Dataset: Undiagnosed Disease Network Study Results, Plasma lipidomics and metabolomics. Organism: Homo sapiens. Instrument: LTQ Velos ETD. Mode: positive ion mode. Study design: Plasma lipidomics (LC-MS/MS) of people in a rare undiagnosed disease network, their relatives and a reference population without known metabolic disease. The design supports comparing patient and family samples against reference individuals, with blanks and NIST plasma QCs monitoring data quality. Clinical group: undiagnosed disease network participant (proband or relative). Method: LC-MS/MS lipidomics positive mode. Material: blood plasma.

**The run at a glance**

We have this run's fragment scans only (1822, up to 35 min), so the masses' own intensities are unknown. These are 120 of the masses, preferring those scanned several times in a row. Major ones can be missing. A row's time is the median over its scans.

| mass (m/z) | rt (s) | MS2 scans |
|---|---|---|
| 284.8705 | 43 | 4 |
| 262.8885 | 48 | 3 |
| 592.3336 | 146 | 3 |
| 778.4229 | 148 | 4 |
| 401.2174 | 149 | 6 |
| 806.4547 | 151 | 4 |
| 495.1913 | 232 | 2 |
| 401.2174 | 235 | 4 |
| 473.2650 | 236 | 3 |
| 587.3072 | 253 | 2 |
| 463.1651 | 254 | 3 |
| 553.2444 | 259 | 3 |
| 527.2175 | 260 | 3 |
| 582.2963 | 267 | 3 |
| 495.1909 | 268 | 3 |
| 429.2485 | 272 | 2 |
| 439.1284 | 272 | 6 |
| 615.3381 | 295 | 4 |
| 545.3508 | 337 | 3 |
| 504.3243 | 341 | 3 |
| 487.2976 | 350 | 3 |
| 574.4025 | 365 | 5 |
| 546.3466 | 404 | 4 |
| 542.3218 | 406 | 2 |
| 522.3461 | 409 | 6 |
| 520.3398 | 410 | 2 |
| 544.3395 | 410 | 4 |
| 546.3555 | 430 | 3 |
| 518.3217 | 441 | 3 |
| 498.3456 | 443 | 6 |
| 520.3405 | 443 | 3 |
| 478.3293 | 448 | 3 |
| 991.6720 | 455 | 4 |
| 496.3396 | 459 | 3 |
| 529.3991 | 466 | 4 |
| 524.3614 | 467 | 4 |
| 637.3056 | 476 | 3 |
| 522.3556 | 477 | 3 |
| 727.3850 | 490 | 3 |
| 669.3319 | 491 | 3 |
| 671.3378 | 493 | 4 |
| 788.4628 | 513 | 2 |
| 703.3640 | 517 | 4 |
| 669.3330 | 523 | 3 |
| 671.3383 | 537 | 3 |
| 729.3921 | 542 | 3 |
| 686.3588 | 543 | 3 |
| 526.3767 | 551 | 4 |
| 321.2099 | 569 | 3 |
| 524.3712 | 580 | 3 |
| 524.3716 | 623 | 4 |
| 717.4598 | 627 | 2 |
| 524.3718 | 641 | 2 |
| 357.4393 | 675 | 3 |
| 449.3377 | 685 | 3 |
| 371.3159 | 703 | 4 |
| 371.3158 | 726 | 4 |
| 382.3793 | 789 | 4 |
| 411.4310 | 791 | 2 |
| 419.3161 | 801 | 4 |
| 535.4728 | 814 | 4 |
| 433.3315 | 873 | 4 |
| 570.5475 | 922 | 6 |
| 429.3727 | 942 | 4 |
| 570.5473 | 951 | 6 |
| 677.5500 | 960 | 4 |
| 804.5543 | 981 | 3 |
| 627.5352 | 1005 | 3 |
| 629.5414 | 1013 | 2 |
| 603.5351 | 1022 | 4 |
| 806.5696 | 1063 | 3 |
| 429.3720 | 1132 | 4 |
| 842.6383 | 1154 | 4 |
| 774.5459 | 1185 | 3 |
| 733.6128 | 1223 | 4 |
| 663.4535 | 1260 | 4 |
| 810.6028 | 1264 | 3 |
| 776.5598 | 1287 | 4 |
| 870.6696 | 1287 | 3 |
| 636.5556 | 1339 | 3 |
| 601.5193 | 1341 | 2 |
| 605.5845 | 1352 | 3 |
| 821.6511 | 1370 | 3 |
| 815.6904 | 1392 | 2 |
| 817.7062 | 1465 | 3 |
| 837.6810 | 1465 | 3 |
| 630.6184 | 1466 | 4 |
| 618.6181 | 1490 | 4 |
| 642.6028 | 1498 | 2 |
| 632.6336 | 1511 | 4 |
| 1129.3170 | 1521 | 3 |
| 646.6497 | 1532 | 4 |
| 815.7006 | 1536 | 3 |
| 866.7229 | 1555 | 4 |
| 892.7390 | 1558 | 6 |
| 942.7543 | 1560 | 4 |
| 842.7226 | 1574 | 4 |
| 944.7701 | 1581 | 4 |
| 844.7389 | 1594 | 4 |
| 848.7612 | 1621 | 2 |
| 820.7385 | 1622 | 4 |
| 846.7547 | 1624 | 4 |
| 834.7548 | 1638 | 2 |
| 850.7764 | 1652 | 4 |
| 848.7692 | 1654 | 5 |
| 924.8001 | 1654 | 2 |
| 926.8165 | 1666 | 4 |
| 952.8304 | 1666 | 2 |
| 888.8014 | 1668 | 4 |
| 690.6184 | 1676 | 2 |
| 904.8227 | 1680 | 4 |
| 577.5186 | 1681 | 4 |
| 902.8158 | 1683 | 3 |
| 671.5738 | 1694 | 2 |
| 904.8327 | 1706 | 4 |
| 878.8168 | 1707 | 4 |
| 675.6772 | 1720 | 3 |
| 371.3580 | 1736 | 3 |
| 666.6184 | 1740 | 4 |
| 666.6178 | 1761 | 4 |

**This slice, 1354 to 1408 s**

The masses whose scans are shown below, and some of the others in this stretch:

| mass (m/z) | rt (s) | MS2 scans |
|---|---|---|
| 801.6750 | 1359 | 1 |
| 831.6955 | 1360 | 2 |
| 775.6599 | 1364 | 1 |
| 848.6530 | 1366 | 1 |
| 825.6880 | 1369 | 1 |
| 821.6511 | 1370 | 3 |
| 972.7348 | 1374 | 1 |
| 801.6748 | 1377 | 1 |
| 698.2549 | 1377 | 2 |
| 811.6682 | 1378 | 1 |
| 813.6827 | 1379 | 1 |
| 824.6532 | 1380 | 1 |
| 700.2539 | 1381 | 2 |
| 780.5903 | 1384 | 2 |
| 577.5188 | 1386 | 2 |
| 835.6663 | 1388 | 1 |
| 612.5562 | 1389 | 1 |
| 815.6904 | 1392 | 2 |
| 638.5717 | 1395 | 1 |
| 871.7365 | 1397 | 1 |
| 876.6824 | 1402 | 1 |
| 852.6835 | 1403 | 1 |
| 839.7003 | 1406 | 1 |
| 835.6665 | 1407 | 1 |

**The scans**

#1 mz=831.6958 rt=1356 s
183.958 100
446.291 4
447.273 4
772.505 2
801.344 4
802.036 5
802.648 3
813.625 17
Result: Ion formula probably C47H96N2O7P+. This scan alone may not settle the call. Some main peaks are unassigned, so the spectrum may be mixed.

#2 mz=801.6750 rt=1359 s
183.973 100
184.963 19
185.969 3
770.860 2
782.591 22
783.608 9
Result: Ion formula probably C46H92N2O6P+. The selected precursor is its M+2 isotope peak.

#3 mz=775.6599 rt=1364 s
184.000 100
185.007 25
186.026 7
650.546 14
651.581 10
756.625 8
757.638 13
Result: Tentatively the lipid PE-Cer 42:1;O2 (C44H89N2O6P, [M+H]+). The selected precursor is its M+2 isotope peak. (p = 0.51)

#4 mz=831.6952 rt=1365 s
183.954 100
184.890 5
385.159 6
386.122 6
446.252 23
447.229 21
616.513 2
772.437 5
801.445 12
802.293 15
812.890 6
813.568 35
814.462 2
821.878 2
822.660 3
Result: Ion formula probably C47H96N2O7P+. This scan alone may not settle the call. Some main peaks are unassigned, so the spectrum may be mixed.

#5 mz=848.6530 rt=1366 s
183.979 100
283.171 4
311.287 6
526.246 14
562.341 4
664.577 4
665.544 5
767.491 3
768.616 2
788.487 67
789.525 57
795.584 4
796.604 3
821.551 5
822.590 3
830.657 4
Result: Ion formula probably C50H91NO7P+. This scan alone may not settle the call. Some main peaks are unassigned, so the spectrum may be mixed.

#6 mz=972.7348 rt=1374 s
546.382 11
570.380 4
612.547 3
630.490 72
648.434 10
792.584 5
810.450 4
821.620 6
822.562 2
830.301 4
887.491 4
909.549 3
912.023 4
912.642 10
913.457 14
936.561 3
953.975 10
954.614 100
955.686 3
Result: Ion formula probably C54H102NO13+. This scan alone may not settle the call.

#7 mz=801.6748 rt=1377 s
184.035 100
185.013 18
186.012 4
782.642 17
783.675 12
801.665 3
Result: Ion formula probably C46H92N2O6P+. The selected precursor is its M+2 isotope peak.

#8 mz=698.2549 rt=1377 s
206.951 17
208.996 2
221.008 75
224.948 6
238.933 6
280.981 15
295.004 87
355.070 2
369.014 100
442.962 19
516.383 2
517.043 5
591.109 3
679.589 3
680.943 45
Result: Likely siloxane background ion. This scan alone may not settle the call. (p = 0.93)

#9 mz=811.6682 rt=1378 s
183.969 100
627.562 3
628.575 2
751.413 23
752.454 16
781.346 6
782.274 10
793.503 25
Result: Ion formula probably C47H92N2O6P+. Another ion of the same compound would help confirm this. Some main peaks are unassigned, so the spectrum may be mixed.

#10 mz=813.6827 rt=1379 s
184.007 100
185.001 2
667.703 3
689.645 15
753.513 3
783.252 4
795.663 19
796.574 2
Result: Probably SM 42:2;O2, C47H93N2O6P, as [M+H]+. This scan alone may not settle the call. (p = 0.83)

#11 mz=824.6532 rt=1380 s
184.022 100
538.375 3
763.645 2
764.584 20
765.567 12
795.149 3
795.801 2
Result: Ion formula probably C48H91NO7P+. This scan alone may not settle the call. Some main peaks are unassigned, so the spectrum may be mixed.

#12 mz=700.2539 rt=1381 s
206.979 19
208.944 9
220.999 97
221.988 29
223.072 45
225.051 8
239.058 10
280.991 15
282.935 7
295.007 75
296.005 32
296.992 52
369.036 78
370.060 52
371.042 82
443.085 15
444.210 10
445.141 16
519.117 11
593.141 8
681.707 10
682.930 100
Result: Likely siloxane background ion. This scan alone may not settle the call. (p = 0.93)

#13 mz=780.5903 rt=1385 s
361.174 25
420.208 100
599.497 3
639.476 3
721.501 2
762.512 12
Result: Ion formula probably C45H83NO7P+.

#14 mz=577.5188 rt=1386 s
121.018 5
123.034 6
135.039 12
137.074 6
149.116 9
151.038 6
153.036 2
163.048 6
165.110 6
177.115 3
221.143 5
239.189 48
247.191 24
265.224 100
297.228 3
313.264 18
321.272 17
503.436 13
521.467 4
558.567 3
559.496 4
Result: Composition C37H69O4+; not identified further. This scan alone may not settle the call. Some main peaks are unassigned, so the spectrum may be mixed.

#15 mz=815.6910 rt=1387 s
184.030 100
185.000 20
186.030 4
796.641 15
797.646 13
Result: Ion formula probably C47H94N2O6P+. The selected precursor is its M+2 isotope peak.

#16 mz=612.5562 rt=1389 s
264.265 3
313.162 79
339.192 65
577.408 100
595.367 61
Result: Ion formula probably C37H74NO5+. Some main peaks are unassigned, so the spectrum may be mixed.

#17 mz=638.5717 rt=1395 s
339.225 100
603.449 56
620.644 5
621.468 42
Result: Composition C39H76NO5+; not identified further. This scan alone may not settle the call. Some main peaks are unassigned, so the spectrum may be mixed.

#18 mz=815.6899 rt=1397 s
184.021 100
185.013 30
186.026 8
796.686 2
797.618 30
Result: Ion formula probably C47H94N2O6P+. The selected precursor is its M+2 isotope peak.

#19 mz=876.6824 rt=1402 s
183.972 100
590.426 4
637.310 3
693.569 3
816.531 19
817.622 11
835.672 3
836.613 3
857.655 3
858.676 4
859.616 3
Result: Ion formula probably C52H95NO7P+. This scan alone may not settle the call. Some main peaks are unassigned, so the spectrum may be mixed.

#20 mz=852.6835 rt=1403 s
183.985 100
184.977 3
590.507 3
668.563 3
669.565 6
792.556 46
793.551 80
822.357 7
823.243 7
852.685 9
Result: Ion formula probably C50H95NO7P+. This scan alone may not settle the call. Some main peaks are unassigned, so the spectrum may be mixed.

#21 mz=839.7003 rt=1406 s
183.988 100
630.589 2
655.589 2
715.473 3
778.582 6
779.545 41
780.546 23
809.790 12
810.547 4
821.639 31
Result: Ion formula probably C49H96N2O6P+. This scan alone may not settle the call. Some main peaks are unassigned, so the spectrum may be mixed.

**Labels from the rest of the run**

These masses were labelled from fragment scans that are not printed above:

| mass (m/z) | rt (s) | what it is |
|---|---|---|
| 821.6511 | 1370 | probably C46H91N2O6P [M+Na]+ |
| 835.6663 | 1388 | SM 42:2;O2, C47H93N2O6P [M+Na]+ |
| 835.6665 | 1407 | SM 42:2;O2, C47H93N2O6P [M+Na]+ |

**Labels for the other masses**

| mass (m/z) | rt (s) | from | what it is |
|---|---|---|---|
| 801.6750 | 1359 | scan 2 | perhaps an isotope peak of C46H92N2O6P+ |
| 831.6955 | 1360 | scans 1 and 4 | tentatively C47H96N2O7P+ (the spectrum may be mixed) |
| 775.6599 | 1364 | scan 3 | perhaps an isotope peak of C44H90N2O6P+ |
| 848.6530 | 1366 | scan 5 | tentatively C50H91NO7P+ (the spectrum may be mixed) |
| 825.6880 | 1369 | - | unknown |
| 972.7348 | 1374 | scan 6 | tentatively C54H102NO13+ |
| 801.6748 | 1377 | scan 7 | perhaps an isotope peak of C46H92N2O6P+ |
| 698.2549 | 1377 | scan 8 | probably a siloxane background ion |
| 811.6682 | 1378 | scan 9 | tentatively C47H92N2O6P+ (the spectrum may be mixed) |
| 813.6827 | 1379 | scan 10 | likely SM 42:2;O2, C47H93N2O6P [M+H]+ |
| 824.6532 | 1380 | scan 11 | tentatively C48H91NO7P+ (the spectrum may be mixed) |
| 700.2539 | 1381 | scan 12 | probably a siloxane background ion |
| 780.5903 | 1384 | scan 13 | tentatively C45H83NO7P+ |
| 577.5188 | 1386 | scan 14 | probably C37H69O4+ (the spectrum may be mixed) |
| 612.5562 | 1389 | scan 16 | tentatively C37H74NO5+ (the spectrum may be mixed) |
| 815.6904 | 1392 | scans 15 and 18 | perhaps an isotope peak of C47H94N2O6P+ |
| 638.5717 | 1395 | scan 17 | probably C39H76NO5+ (the spectrum may be mixed) |
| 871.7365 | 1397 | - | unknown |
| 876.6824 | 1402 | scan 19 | tentatively C52H95NO7P+ (the spectrum may be mixed) |
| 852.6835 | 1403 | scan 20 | tentatively C50H95NO7P+ (the spectrum may be mixed) |
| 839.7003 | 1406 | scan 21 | tentatively C49H96N2O6P+ (the spectrum may be mixed) |